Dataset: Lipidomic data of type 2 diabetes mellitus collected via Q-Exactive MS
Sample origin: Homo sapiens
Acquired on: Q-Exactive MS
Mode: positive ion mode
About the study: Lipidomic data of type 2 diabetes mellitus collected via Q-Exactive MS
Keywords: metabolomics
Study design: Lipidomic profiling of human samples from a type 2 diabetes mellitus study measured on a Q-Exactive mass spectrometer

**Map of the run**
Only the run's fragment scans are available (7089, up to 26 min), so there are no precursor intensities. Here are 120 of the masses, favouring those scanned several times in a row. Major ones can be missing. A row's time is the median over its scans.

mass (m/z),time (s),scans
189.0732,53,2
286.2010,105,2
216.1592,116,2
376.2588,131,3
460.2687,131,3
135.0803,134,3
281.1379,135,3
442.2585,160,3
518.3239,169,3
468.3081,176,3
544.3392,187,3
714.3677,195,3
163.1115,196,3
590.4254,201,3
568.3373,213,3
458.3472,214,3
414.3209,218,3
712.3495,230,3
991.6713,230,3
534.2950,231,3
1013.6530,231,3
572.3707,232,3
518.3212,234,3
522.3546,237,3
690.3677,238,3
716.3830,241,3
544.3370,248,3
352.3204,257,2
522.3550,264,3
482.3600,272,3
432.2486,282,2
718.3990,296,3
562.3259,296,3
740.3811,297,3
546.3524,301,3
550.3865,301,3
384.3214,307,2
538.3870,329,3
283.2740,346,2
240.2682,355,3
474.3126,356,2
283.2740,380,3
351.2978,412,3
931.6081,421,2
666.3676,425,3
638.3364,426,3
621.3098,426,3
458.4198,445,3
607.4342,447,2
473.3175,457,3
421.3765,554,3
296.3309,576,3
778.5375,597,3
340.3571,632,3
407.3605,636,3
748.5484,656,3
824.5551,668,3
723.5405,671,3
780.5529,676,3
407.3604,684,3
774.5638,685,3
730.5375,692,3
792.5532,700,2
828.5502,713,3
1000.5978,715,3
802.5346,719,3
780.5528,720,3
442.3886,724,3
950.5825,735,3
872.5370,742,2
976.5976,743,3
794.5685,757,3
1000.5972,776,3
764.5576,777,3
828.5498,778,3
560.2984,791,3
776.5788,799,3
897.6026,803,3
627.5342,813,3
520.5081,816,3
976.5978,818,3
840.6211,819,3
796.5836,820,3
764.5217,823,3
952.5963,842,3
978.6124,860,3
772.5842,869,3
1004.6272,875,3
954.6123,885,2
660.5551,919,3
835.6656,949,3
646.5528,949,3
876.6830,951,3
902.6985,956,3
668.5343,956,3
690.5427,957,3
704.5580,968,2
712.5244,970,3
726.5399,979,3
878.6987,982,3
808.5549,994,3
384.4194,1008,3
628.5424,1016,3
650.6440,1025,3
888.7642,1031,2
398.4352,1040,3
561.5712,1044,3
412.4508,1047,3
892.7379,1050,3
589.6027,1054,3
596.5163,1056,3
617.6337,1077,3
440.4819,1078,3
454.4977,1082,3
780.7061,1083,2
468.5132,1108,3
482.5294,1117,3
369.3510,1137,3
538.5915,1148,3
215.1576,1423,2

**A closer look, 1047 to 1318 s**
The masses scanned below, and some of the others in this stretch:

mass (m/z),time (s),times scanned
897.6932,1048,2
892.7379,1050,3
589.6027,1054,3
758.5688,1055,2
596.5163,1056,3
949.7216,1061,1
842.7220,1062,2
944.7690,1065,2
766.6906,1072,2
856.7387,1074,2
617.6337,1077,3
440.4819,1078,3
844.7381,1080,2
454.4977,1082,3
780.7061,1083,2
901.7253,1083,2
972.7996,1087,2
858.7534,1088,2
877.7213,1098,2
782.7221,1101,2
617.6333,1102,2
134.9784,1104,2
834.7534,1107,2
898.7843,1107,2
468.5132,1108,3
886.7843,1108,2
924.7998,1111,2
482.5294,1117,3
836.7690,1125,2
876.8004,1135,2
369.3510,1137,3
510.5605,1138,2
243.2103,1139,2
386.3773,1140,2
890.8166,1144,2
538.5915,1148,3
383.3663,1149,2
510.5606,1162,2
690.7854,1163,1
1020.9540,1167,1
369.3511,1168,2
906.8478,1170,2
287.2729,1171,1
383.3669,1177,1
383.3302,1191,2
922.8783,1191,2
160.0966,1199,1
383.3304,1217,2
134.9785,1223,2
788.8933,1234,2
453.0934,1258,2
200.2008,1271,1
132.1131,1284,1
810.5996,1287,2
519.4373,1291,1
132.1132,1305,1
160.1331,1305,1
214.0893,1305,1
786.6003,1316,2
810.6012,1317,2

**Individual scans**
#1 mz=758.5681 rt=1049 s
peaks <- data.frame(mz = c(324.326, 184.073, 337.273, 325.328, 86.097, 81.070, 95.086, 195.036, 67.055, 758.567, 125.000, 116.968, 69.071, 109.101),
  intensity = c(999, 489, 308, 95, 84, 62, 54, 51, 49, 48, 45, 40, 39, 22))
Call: Ion formula C42H81NO8P+; adduct and structure open.

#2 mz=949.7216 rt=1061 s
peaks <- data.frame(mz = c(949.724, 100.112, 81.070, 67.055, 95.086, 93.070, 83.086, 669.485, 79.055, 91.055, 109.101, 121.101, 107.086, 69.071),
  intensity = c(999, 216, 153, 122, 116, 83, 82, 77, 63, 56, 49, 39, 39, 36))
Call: Tentative composition C61H98NaO6+.
Peak formulas, by exact mass:
  m/z 67.055 C5H7+
  m/z 69.071 C5H9+
  m/z 79.055 C6H7+
  m/z 81.070 C6H9+
  m/z 83.086 C6H11+
  m/z 91.055 C7H7+
  m/z 93.070 C7H9+
  m/z 95.086 C7H11+
  m/z 107.086 C8H11+
  m/z 109.101 C8H13+
  m/z 121.101 C9H13+
  m/z 669.485 C43H66NaO4+
  m/z 949.724 precursor

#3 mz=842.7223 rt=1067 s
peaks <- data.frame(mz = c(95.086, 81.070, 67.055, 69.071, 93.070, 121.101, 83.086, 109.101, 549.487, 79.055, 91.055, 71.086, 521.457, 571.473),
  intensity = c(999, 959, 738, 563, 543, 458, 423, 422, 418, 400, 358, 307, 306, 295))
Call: triacylglycerol; TG 50:5; C53H92O6; [M+NH4]+.
Peak formulas, by exact mass:
  m/z 67.055 C5H7+
  m/z 69.071 C5H9+
  m/z 71.086 C5H11+
  m/z 79.055 C6H7+
  m/z 81.070 C6H9+
  m/z 83.086 C6H11+
  m/z 91.055 C7H7+
  m/z 93.070 C7H9+
  m/z 95.086 C7H11+
  m/z 109.101 C8H13+
  m/z 121.101 C9H13+
  m/z 521.457 C33H61O4+
  m/z 549.487 C35H65O4+
  m/z 571.473 C37H63O4+

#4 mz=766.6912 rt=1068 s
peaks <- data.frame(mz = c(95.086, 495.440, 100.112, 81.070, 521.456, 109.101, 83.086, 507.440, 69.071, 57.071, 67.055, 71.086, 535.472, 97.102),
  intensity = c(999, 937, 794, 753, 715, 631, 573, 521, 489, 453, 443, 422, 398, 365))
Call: The ion is best explained as C47H92NO6+.
Peak formulas, by exact mass:
  m/z 57.071 C4H9+
  m/z 67.055 C5H7+
  m/z 69.071 C5H9+
  m/z 71.086 C5H11+
  m/z 81.070 C6H9+
  m/z 83.086 C6H11+
  m/z 95.086 C7H11+
  m/z 97.102 C7H13+
  m/z 100.112 C6H14N+
  m/z 109.101 C8H13+
  m/z 507.440 C32H59O4+
  m/z 521.456 C33H61O4+
  m/z 535.472 C34H63O4+

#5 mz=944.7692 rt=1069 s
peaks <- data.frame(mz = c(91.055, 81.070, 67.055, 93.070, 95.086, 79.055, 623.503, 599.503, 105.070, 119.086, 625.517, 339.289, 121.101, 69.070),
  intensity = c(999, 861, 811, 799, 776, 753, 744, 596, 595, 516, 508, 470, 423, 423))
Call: Lipid: TG 58:10 (C61H98O6, [M+NH4]+).
Peak formulas, by exact mass:
  m/z 67.055 C5H7+
  m/z 69.070 C5H9+
  m/z 79.055 C6H7+
  m/z 81.070 C6H9+
  m/z 91.055 C7H7+
  m/z 93.070 C7H9+
  m/z 95.086 C7H11+
  m/z 105.070 C8H9+
  m/z 119.086 C9H11+
  m/z 121.101 C9H13+
  m/z 599.503 C39H67O4+
  m/z 623.503 C41H67O4+

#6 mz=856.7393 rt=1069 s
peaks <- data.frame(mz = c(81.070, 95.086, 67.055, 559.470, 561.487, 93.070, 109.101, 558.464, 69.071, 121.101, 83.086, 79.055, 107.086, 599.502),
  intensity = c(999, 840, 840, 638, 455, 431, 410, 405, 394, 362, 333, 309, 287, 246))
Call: [M+NH4]+ of TG 51:5, C54H94O6 (rule-based lipid annotation).
Peak formulas, by exact mass:
  m/z 67.055 C5H7+
  m/z 69.071 C5H9+
  m/z 79.055 C6H7+
  m/z 81.070 C6H9+
  m/z 83.086 C6H11+
  m/z 93.070 C7H9+
  m/z 95.086 C7H11+
  m/z 107.086 C8H11+
  m/z 109.101 C8H13+
  m/z 121.101 C9H13+
  m/z 558.464 C36H62O4+•
  m/z 561.487 C36H65O4+

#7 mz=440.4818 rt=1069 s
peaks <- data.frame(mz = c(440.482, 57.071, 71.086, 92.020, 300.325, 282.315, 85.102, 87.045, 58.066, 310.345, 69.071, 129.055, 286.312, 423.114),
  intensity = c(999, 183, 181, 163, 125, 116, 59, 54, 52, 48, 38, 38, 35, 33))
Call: Ion formula C29H62NO+; adduct and structure open.
Peak formulas, by exact mass:
  m/z 57.071 C4H9+
  m/z 58.066 C3H8N+
  m/z 69.071 C5H9+
  m/z 71.086 C5H11+
  m/z 85.102 C6H13+
  m/z 282.315 C19H40N+
  m/z 286.312 C18H40NO+
  m/z 440.482 precursor

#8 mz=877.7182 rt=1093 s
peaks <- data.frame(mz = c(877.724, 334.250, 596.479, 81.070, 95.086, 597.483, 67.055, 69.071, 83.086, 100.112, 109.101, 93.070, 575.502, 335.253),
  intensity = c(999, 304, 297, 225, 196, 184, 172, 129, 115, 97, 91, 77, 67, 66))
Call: Tentative composition C55H96NaO6+.

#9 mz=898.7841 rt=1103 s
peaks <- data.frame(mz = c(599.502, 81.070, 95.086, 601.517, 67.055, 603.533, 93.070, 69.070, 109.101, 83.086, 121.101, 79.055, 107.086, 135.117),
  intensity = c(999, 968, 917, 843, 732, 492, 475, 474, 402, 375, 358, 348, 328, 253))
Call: Ion formula C57H104NO6+; adduct and structure open.
Peak formulas, by exact mass:
  m/z 67.055 C5H7+
  m/z 69.070 C5H9+
  m/z 79.055 C6H7+
  m/z 81.070 C6H9+
  m/z 83.086 C6H11+
  m/z 93.070 C7H9+
  m/z 95.086 C7H11+
  m/z 107.086 C8H11+
  m/z 109.101 C8H13+
  m/z 121.101 C9H13+
  m/z 135.117 C10H15+

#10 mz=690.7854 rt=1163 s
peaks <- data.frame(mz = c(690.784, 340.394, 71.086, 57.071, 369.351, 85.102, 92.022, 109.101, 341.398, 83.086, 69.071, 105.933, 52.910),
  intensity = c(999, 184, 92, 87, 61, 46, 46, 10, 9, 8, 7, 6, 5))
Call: Tentative composition C48H100N+. Class: Organonitrogen compounds.
Peak formulas, by exact mass:
  m/z 57.071 C4H9+
  m/z 71.086 C5H11+
  m/z 83.086 C6H11+
  m/z 85.102 C6H13+
  m/z 340.394 C23H50N+
  m/z 690.784 precursor

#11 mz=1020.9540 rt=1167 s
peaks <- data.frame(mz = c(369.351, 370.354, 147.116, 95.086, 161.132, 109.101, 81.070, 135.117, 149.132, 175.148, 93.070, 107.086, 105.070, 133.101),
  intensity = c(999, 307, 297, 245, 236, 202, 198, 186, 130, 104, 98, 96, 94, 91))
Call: Small ions: 135.117 C10H15+, 133.101 C10H13+, 109.101 C8H13+, 107.086 C8H11+, 105.070 C8H9+, 95.086 C7H11+, 93.070 C7H9+, 81.070 C6H9+.

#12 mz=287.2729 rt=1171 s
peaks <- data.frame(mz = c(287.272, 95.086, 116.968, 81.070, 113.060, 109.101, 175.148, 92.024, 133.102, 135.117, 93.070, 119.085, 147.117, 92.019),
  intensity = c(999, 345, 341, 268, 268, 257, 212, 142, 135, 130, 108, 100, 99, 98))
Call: Small ions: 135.117 C10H15+, 133.102 C10H13+, 119.085 C9H11+, 109.101 C8H13+, 95.086 C7H11+, 93.070 C7H9+, 81.070 C6H9+.

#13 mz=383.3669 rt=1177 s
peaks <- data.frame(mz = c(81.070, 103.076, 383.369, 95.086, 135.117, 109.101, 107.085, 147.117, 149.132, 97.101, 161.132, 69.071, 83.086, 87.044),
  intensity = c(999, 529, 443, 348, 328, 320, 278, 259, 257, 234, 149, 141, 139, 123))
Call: Ion formula C28H47+; adduct and structure open. Class: Steroids and steroid derivatives. A better scan would help confirm this.
Peak formulas, by exact mass:
  m/z 69.071 C5H9+
  m/z 81.070 C6H9+
  m/z 83.086 C6H11+
  m/z 95.086 C7H11+
  m/z 97.101 C7H13+
  m/z 107.085 C8H11+
  m/z 109.101 C8H13+
  m/z 135.117 C10H15+
  m/z 147.117 C11H15+
  m/z 149.132 C11H17+
  m/z 161.132 C12H17+
  m/z 383.369 precursor
Candidates, with the chance of each:
  Campesterol, CC(C)C(C)CCC(C)C1CCC2C3CC=C4CC(O)CCC4(C)C3CCC12C as [M+H-H2O]+, p=0.23
  6alpha-hydroxycampestanol, CC(C)C(C)CCC(C)C1CCC2C3CC(O)C4CC(O)CCC4(C)C3CCC12C as [M+H-2H2O]+, p=0.03
  none of these, p=0.74

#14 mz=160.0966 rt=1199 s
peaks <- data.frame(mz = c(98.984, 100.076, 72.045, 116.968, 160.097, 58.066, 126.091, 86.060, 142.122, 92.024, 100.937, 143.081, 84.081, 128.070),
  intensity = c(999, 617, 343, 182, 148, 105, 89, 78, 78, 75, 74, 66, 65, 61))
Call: C7H14NO3+; most likely C7H13NO3 as [M+H]+. No structure assigned.

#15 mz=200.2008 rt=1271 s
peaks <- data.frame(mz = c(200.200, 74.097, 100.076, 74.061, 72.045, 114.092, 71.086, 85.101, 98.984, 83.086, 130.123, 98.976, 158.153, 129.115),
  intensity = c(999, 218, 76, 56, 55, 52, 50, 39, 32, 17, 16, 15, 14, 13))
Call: C12H26NO+; most likely C12H25NO as [M+H]+. No structure assigned.
Peak formulas, by exact mass:
  m/z 71.086 C5H11+
  m/z 72.045 C3H6NO+
  m/z 74.061 C3H8NO+
  m/z 74.097 C4H12N+
  m/z 83.086 C6H11+
  m/z 85.101 C6H13+
  m/z 100.076 C5H10NO+
  m/z 114.092 C6H12NO+
  m/z 130.123 C7H16NO+
  m/z 200.200 precursor

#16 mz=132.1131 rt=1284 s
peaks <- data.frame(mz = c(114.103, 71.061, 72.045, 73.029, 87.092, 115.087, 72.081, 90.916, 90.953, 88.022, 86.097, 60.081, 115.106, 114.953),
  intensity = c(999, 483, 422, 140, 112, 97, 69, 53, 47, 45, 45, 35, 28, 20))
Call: Ion formula C5H14N3O+; adduct and structure open.
Peak formulas, by exact mass:
  m/z 71.061 C3H7N2+
  m/z 72.045 C3H6NO+
  m/z 72.081 C4H10N+
  m/z 87.092 C4H11N2+
  m/z 114.103 C5H12N3+
  m/z 115.087 C5H11N2O+

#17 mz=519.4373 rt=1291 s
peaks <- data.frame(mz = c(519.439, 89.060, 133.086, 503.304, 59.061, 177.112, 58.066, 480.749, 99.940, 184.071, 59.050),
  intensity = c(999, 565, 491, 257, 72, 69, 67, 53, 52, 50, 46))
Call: C31H60NaO4+; most likely C31H60O4 as [M+Na]+. No structure assigned. Another ion of the same compound would help confirm this.
Peak formulas, by exact mass:
  m/z 59.050 C3H7O+
  m/z 519.439 precursor

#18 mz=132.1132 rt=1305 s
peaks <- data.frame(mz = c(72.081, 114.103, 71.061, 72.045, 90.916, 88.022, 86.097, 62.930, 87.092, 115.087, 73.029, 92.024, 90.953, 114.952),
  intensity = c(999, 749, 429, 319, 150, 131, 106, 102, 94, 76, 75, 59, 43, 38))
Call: Ion formula C5H14N3O+; adduct and structure open.
Peak formulas, by exact mass:
  m/z 71.061 C3H7N2+
  m/z 72.045 C3H6NO+
  m/z 72.081 C4H10N+
  m/z 87.092 C4H11N2+
  m/z 114.103 C5H12N3+
  m/z 115.087 C5H11N2O+

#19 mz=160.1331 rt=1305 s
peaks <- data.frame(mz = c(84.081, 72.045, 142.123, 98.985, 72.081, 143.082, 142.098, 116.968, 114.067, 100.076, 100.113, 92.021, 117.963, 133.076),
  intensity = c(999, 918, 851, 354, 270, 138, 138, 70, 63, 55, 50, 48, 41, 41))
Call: Ion formula C8H18NO2+; adduct and structure open.
Peak formulas, by exact mass:
  m/z 72.045 C3H6NO+
  m/z 72.081 C4H10N+
  m/z 84.081 C5H10N+
  m/z 100.076 C5H10NO+
  m/z 100.113 C6H14N+
  m/z 142.123 C8H16NO+

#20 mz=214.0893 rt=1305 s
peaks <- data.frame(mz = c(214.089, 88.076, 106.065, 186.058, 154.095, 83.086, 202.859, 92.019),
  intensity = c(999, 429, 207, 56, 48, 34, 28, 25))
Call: Ion formula C10H16NO2S+; adduct and structure open.
Peak formulas, by exact mass:
  m/z 83.086 C6H11+
  m/z 88.076 C4H10NO+
  m/z 106.065 C7H8N+
  m/z 214.089 precursor

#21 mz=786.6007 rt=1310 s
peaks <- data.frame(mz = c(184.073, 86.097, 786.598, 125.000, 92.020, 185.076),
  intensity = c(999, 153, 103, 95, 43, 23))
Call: Level 3: PC 36:2 | C44H84NO8P | [M+H]+.
Peak formulas, by exact mass:
  m/z 86.097 C5H12N+
  m/z 125.000 C2H6O4P+
  m/z 184.073 C5H15NO4P+
  m/z 786.598 precursor

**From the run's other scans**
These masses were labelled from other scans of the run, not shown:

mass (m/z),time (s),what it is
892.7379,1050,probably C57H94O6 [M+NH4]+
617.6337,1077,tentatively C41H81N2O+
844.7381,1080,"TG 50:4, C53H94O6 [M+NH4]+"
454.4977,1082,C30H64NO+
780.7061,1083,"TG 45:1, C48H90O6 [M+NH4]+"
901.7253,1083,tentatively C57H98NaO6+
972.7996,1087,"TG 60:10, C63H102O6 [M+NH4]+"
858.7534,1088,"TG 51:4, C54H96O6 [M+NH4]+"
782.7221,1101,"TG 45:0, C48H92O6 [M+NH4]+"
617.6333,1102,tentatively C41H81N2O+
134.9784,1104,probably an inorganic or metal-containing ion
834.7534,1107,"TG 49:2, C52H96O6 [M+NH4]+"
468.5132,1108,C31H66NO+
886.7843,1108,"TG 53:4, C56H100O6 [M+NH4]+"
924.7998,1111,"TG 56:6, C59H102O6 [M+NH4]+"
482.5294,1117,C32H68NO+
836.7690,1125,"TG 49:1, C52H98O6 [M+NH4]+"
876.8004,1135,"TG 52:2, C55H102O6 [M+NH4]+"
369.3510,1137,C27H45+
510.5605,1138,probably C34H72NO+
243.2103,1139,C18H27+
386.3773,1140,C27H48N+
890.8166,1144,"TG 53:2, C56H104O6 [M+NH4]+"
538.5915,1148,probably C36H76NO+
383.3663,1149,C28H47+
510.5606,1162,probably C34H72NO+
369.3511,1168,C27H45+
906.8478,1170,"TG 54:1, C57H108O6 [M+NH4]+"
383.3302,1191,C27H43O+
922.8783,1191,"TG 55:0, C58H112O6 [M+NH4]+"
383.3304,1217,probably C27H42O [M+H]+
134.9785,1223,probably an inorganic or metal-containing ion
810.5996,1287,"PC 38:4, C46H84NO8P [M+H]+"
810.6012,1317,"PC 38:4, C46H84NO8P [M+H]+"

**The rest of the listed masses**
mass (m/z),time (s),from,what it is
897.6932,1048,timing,probably [M+Na]+ of the molecule that gives 892.7379 (C57H94O6)
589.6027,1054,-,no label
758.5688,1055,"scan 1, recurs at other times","probably C42H81NO8P+ (perhaps background, or a peak's tail)"
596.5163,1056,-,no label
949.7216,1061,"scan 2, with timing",probably [M+Na]+ of the molecule that gives 944.7690 (TG 58:10)
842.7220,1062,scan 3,"TG 50:5, C53H92O6 [M+NH4]+"
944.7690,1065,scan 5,"TG 58:10, C61H98O6 [M+NH4]+"
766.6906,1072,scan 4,C47H92NO6+
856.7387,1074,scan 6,"TG 51:5, C54H94O6 [M+NH4]+"
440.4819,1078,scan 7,C29H62NO+
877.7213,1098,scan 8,perhaps an isotope peak of C55H96NaO6+
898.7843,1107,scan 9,C57H104NO6+
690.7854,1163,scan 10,tentatively C48H100N+
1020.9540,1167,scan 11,no label
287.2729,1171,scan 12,no label
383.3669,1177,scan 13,probably C28H47+
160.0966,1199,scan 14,probably C7H13NO3 [M+H]+
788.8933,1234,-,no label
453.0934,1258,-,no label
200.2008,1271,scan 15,probably C12H25NO [M+H]+
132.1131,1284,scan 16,C5H14N3O+
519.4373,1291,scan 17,probably C31H60O4 [M+Na]+
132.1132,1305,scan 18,C5H14N3O+
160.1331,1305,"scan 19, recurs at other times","C8H18NO2+ (perhaps background, or a peak's tail)"
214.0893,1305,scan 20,C10H16NO2S+
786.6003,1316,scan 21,"PC 36:2, C44H84NO8P [M+H]+"

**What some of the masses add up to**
- At 1050 s, 2 masses probably come from one molecule, C57H94O6: 892.7379 [M+NH4]+ and 897.6932 [M+Na]+.
- At 1065 s, 2 masses probably come from one molecule, TG 58:10 (C61H98O6): 944.7690 [M+NH4]+ and 949.7216 [M+Na]+.